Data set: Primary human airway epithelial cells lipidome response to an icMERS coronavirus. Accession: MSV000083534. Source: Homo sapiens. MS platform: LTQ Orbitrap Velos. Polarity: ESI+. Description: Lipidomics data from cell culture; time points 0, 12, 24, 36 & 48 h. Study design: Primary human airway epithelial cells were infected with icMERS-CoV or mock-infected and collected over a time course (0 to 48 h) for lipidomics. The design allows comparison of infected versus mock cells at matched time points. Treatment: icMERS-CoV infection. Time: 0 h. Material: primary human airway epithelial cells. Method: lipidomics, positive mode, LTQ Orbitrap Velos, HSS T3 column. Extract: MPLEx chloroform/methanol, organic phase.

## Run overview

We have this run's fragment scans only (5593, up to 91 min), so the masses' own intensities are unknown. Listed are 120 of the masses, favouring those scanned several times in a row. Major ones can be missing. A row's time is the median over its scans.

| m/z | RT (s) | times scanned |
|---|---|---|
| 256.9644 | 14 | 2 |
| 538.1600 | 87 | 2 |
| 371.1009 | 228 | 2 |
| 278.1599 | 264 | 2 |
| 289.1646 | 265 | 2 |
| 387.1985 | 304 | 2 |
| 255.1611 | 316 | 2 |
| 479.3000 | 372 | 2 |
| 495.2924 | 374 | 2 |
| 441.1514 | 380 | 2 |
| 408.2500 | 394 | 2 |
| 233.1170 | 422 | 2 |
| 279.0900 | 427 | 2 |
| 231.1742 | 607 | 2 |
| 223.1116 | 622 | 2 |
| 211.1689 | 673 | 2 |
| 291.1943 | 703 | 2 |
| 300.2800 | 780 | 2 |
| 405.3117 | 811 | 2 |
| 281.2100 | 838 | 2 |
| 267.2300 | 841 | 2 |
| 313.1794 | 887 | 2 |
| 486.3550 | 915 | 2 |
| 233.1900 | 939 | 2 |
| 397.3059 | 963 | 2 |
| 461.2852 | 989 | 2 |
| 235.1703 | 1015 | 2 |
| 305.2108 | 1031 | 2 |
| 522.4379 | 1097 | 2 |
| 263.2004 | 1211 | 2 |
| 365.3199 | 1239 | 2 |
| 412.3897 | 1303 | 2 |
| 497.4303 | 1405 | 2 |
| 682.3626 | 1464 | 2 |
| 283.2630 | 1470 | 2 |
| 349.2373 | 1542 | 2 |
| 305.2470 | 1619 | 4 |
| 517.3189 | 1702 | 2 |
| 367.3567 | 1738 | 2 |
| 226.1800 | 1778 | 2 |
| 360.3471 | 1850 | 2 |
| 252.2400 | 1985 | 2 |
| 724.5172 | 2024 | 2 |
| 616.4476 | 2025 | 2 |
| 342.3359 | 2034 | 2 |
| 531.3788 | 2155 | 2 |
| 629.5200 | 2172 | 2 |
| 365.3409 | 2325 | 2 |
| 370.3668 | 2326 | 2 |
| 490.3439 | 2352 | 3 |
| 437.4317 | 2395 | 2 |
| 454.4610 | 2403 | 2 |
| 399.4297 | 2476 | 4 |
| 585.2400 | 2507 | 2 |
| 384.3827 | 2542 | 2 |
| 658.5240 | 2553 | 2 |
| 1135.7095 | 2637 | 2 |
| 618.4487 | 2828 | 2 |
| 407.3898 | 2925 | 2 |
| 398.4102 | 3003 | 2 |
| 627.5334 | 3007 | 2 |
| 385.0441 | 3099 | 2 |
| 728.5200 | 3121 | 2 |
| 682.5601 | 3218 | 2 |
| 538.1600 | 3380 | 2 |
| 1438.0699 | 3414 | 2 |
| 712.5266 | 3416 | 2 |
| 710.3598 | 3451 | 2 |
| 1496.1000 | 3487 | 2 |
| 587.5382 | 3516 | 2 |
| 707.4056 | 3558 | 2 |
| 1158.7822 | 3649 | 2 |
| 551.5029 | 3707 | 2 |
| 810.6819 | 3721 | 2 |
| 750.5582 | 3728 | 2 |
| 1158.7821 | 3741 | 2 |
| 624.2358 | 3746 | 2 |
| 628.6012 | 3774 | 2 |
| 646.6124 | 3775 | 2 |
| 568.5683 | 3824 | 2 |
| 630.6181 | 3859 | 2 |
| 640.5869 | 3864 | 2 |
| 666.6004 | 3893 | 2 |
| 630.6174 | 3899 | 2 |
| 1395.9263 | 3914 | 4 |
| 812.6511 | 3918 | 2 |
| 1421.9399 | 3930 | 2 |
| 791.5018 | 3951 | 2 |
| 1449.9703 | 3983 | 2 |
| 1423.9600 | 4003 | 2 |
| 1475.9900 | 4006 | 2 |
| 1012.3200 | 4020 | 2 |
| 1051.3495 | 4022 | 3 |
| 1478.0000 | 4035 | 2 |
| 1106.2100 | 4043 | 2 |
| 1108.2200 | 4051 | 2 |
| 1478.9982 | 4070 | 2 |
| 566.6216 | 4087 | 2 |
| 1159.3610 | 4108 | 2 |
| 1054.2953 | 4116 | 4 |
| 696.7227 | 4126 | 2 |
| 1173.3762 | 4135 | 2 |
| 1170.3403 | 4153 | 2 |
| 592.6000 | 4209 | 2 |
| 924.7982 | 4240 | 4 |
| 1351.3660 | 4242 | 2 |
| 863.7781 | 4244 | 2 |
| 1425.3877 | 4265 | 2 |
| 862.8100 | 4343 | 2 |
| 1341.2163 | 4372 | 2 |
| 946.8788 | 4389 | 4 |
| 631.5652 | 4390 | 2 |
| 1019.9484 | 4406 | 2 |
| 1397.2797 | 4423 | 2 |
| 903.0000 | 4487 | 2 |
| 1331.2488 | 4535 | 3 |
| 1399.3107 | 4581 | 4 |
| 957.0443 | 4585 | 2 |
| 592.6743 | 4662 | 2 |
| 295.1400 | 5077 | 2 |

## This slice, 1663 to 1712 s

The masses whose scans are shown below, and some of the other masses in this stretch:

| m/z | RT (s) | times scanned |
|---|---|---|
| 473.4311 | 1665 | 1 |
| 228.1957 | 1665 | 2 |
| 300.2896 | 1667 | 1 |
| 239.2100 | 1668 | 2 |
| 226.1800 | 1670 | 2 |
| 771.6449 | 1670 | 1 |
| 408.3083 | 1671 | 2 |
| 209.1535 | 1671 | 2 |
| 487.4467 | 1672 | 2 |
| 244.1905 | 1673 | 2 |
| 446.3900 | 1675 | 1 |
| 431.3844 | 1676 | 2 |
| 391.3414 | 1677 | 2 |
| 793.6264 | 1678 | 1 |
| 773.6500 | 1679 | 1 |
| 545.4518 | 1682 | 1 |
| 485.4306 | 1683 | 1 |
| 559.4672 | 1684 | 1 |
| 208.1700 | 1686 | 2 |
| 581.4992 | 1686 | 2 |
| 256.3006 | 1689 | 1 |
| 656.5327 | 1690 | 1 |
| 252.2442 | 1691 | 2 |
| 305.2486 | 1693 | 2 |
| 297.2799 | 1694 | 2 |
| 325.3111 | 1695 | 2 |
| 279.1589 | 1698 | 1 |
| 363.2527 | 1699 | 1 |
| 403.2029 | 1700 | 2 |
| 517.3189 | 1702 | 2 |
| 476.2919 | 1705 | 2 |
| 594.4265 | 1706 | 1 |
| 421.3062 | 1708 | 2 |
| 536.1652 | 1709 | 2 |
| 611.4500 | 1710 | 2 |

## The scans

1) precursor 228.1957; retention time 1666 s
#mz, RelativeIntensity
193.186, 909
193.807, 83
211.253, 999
Best ion formula, uncertain: C13H26NO2+. Some main peaks are unassigned, so the spectrum may be mixed.

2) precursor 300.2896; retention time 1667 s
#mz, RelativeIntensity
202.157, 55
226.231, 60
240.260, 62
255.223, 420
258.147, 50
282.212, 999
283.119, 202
Best ion formula, uncertain: C18H38NO2+. Some main peaks are unassigned, so the spectrum may be mixed.

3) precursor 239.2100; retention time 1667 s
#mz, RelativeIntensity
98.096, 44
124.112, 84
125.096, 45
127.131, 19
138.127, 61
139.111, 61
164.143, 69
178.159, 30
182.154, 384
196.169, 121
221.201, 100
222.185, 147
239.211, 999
Likely formula C14H26N2O ([M+H]+, ion C14H27N2O+).
Annotated peaks: m/z 98.096 C6H12N+; m/z 124.112 C8H14N+; m/z 125.096 C8H13O+; m/z 138.127 C9H16N+; m/z 139.111 C9H15O+; m/z 164.143 C11H18N+ loss of C3H9NO; m/z 178.159 C12H20N+ loss of C2H7NO; m/z 182.154 C11H20NO+ loss of C3H7N; m/z 196.169 C12H22NO+ loss of C2H5N; m/z 221.201 C14H25N2+ loss of H2O; m/z 222.185 C14H24NO+ loss of NH3; m/z 239.211 C14H27N2O+ precursor

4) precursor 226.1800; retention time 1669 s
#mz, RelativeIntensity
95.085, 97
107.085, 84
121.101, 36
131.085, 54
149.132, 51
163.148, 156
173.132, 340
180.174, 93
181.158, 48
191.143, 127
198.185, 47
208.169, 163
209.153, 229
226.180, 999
The ion is C13H24NO2+.
Annotated peaks: m/z 95.085 C7H11+; m/z 107.085 C8H11+; m/z 121.101 C9H13+; m/z 131.085 C10H11+; m/z 149.132 C11H17+ loss of C2H7NO2; m/z 163.148 C12H19+ loss of CH5NO2; m/z 173.132 C13H17+ loss of 2 H2O + NH3; m/z 180.174 C12H22N+ loss of CH2O2; m/z 181.158 C12H21O+ loss of CH3NO; m/z 191.143 C13H19O+ loss of H2O + NH3; m/z 198.185 C12H24NO+ loss of CO; m/z 208.169 C13H22NO+ loss of H2O; m/z 209.153 C13H21O2+ loss of NH3; m/z 226.180 C13H24NO2+ precursor

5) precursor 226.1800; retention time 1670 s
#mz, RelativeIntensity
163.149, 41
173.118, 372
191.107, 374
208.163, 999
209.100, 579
Best ion formula, uncertain: C13H24NO2+. A better scan would help confirm this. Some main peaks are unassigned, so the spectrum may be mixed.

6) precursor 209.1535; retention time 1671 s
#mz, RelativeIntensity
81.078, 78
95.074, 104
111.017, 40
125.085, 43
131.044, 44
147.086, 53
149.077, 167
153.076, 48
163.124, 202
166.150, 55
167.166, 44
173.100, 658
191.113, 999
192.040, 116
The ion is C13H21O2+. A better scan would help confirm this. Some main peaks are unassigned, so the spectrum may be mixed.

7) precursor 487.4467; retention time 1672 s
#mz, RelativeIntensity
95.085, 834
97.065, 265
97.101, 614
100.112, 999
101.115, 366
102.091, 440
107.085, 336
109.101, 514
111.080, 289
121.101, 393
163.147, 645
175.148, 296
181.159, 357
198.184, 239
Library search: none. Ranked ion formulas (unconfirmed): C28H59N2O4+ 0.42. Fragments with one fitting formula: 163.147 C12H19+, 121.101 C9H13+, 111.080 C7H11O+, 109.101 C8H13+, 107.085 C8H11+, 102.091 C5H12NO+, 100.112 C6H14N+, 97.101 C7H13+, 97.065 C6H9O+, 95.085 C7H11+.

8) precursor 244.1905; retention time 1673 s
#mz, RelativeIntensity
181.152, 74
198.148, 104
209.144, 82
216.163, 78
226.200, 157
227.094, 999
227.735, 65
Likely formula C13H25NO3 ([M+H]+, ion C13H26NO3+). Some main peaks are unassigned, so the spectrum may be mixed.

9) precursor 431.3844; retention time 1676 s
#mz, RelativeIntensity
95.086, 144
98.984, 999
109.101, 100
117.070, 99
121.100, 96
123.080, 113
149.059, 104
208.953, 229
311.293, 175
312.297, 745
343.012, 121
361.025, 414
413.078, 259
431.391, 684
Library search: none. Formula: undetermined. Fragments with one fitting formula: 121.100 C9H13+, 117.070 C9H9+, 109.101 C8H13+, 95.086 C7H11+.

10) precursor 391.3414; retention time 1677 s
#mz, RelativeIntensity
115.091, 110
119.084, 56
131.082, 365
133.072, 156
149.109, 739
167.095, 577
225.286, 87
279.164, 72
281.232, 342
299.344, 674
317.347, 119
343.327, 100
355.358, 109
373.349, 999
The ion is C22H47O5+. A better scan would help confirm this. Some main peaks are unassigned, so the spectrum may be mixed.

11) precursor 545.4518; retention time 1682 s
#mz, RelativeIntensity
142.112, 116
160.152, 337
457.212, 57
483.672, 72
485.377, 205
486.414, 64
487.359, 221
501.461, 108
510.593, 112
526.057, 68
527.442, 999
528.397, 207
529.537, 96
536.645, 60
Best ion formula, uncertain: C30H61N2O6+.

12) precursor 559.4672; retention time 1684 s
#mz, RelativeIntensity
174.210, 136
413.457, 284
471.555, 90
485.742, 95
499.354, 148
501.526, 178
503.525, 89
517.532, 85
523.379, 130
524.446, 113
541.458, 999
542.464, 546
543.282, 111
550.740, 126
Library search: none. Ranked ion formulas (unconfirmed): C31H63N2O6+ 0.36. Precursor loses H2O to 541.458.

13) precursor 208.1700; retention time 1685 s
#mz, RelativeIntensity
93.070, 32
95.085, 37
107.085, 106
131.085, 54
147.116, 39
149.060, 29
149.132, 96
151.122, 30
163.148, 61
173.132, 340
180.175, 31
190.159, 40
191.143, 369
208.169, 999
The ion is C13H22NO+.
Annotated peaks: m/z 93.070 C7H9+; m/z 95.085 C7H11+; m/z 107.085 C8H11+; m/z 131.085 C10H11+; m/z 147.116 C11H15+ loss of C2H7NO; m/z 149.132 C11H17+ loss of C2H5NO; m/z 163.148 C12H19+ loss of CH3NO; m/z 173.132 C13H17+ loss of H2O + NH3; m/z 180.175 C12H22N+ loss of CO; m/z 190.159 C13H20N+ loss of H2O; m/z 191.143 C13H19O+ loss of NH3; m/z 208.169 C13H22NO+ precursor

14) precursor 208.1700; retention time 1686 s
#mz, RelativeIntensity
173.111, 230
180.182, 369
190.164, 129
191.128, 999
The ion is C13H22NO+. A better scan would help confirm this. Some main peaks are unassigned, so the spectrum may be mixed.

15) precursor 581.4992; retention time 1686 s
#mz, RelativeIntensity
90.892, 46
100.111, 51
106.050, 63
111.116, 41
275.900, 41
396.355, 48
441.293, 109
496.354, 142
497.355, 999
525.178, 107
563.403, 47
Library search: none. Formula: undetermined. Fragments with one fitting formula: 106.050 C3H8NO3+, 100.111 C6H14N+.

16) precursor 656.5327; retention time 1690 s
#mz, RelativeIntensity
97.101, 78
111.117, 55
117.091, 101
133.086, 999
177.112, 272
[M+NH4]+ of C34H70O10; a weak lead is CCCCCCCCCCCCCCCCOCCOCCOCCOCCOCCOCCOCCOCCOCCO or something close to it. Class: Organooxygen compounds.
Annotated peaks: m/z 97.101 C7H13+; m/z 111.117 C8H15+; m/z 117.091 C6H13O2+

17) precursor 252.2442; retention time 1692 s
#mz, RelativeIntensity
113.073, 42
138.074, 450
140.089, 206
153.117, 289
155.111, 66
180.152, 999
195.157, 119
The ion is C15H30N3+. A better scan would help confirm this. Some main peaks are unassigned, so the spectrum may be mixed.

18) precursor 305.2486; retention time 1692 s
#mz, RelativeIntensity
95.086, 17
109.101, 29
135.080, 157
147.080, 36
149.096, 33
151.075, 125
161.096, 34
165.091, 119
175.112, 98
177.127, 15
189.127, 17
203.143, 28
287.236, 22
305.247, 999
Likely formula C20H32O2 ([M+H]+, ion C20H33O2+).
Annotated peaks: m/z 95.086 C7H11+; m/z 109.101 C8H13+; m/z 135.080 C9H11O+; m/z 147.080 C10H11O+; m/z 149.096 C10H13O+; m/z 151.075 C9H11O2+; m/z 161.096 C11H13O+; m/z 165.091 C10H13O2+; m/z 175.112 C12H15O+; m/z 177.127 C12H17O+; m/z 189.127 C13H17O+; m/z 203.143 C14H19O+; m/z 287.236 C20H31O+ loss of H2O; m/z 305.247 C20H33O2+ precursor

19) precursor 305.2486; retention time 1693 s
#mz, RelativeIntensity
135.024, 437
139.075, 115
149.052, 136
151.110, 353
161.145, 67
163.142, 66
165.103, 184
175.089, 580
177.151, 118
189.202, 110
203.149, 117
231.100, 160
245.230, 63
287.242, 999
The ion is C20H33O2+. A better scan would help confirm this.

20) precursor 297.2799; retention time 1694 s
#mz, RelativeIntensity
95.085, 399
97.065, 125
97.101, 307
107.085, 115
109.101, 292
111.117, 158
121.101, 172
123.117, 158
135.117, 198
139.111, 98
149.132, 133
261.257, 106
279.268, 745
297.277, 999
Likely formula C19H36O2 ([M+H]+, ion C19H37O2+).
Annotated peaks: m/z 95.085 C7H11+; m/z 97.065 C6H9O+; m/z 97.101 C7H13+; m/z 107.085 C8H11+; m/z 109.101 C8H13+; m/z 111.117 C8H15+; m/z 121.101 C9H13+; m/z 123.117 C9H15+; m/z 135.117 C10H15+; m/z 139.111 C9H15O+; m/z 149.132 C11H17+; m/z 261.257 C19H33+ loss of 2 H2O; m/z 279.268 C19H35O+ loss of H2O; m/z 297.277 C19H37O2+ precursor

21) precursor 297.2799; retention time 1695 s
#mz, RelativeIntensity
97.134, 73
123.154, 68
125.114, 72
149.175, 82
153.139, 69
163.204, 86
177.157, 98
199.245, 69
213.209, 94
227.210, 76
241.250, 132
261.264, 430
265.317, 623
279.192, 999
The ion is C19H37O2+. A better scan would help confirm this. Some main peaks are unassigned, so the spectrum may be mixed.

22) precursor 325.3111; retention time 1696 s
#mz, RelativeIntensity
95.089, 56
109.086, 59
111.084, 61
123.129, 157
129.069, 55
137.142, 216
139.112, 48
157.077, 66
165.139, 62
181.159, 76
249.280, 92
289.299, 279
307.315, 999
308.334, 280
Best ion formula, uncertain: C21H41O2+. A better scan would help confirm this. Some main peaks are unassigned, so the spectrum may be mixed.

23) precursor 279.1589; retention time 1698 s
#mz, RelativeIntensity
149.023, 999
Likely formula C16H22O4 ([M+H]+, ion C16H23O4+).
Annotated peaks: m/z 149.023 C8H5O3+

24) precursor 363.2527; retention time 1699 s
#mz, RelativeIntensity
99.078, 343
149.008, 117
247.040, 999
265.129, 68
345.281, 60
The ion is C22H35O4+. A better scan would help confirm this. Some main peaks are unassigned, so the spectrum may be mixed.

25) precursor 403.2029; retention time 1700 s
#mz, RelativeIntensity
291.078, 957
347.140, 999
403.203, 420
Best ion formula, uncertain: C23H32O4P+.
Possible structures for C23H31O4P [M+H]+ (probability): Cc1cc2c(c(C(C)(C)C)c1)OP(=O)(O)Oc1c(cc(C)cc1C(C)(C)C)C2 0.16; other 0.84
Annotated peaks: m/z 291.078 C15H16O4P+; m/z 347.140 C19H24O4P+ loss of C4H8; m/z 403.203 C23H32O4P+ precursor

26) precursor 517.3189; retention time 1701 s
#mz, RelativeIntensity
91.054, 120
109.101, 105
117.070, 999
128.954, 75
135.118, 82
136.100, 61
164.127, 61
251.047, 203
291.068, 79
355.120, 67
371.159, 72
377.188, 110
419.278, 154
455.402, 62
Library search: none. Formula: undetermined. Fragments with one fitting formula: 164.127 C7H18NO3+, 117.070 C9H9+, 109.101 C8H13+, 91.054 C7H7+.

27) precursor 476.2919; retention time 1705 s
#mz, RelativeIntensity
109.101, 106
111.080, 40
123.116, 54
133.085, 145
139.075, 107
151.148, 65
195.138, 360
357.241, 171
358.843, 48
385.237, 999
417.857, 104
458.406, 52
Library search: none. Ranked ion formulas (unconfirmed): C27H43NO4P+ 0.87. The first would be C27H42NO4P as [M+H]+. Under C27H43NO4P+: assigned ions: 151.148 C11H19+, 123.116 C9H15+, 111.080 C7H11O+, 109.101 C8H13+.

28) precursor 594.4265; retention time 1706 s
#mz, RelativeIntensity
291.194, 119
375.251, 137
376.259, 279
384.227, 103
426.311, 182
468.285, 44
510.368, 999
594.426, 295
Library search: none. Ranked ion formulas (unconfirmed): C36H56N3O4+ 0.30.

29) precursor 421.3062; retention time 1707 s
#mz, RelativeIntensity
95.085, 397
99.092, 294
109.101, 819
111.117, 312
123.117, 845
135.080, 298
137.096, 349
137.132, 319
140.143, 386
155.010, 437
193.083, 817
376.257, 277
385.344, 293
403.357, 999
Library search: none. Formula: undetermined. Fragments with one fitting formula: 140.143 C9H18N+, 137.132 C10H17+, 123.117 C9H15+, 111.117 C8H15+, 109.101 C8H13+, 99.092 C5H11N2+, 95.085 C7H11+.

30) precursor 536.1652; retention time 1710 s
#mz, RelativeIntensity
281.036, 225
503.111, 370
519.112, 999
Likely siloxane background ion. A better scan would help confirm this.

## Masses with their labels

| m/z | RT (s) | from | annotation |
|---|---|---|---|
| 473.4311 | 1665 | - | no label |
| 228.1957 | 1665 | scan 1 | tentatively C13H26NO2+ (the spectrum may be mixed) |
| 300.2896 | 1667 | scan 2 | tentatively C18H38NO2+ (the spectrum may be mixed) |
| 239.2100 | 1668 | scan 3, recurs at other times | probably C14H26N2O [M+H]+ (perhaps background, or a peak's tail) |
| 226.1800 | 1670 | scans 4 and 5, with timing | probably [M+H-H2O]+ of the molecule that gives 244.1905 (C13H25NO3) |
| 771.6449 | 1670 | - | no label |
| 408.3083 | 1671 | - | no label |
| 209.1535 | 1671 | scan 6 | probably C13H21O2+ (the spectrum may be mixed) |
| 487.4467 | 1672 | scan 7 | no label |
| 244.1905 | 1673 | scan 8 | probably C13H25NO3 [M+H]+ (the spectrum may be mixed) |
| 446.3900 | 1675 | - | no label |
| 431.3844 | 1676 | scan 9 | no label |
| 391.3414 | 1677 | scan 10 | probably C22H47O5+ (the spectrum may be mixed) |
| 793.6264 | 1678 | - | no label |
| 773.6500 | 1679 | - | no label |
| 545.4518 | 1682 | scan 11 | tentatively C30H61N2O6+ |
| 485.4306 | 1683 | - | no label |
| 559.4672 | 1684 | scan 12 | no label |
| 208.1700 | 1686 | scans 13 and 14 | C13H22NO+ |
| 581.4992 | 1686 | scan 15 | no label |
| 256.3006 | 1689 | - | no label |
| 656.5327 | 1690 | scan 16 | tentatively CCCCCCCCCCCCCCCCOCCOCCOCCOCCOCCOCCOCCOCCOCCO or an isomer, C34H70O10 [M+NH4]+, usually a lab contaminant |
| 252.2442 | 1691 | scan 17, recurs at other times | probably C15H30N3+ (the spectrum may be mixed) (perhaps background, or a peak's tail) |
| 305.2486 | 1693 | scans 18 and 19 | probably C20H32O2 [M+H]+ |
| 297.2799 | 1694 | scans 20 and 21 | probably C19H36O2 [M+H]+ |
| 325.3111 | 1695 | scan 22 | tentatively C21H41O2+ (the spectrum may be mixed) |
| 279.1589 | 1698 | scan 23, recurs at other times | probably C16H22O4 [M+H]+ (perhaps background, or a peak's tail) |
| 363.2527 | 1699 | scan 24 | probably C22H35O4+ (the spectrum may be mixed) |
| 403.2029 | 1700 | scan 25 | tentatively C23H32O4P+ |
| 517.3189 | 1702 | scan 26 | no label |
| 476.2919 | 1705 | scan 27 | no label |
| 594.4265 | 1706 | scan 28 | no label |
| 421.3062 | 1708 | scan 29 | no label |
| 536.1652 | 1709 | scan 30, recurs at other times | probably a siloxane background ion (perhaps background, or a peak's tail) |
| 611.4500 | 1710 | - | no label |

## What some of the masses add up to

- At 1673 s, 2 masses probably come from one molecule, C13H25NO3: 244.1905 [M+H]+ and 226.1800 [M+H-H2O]+.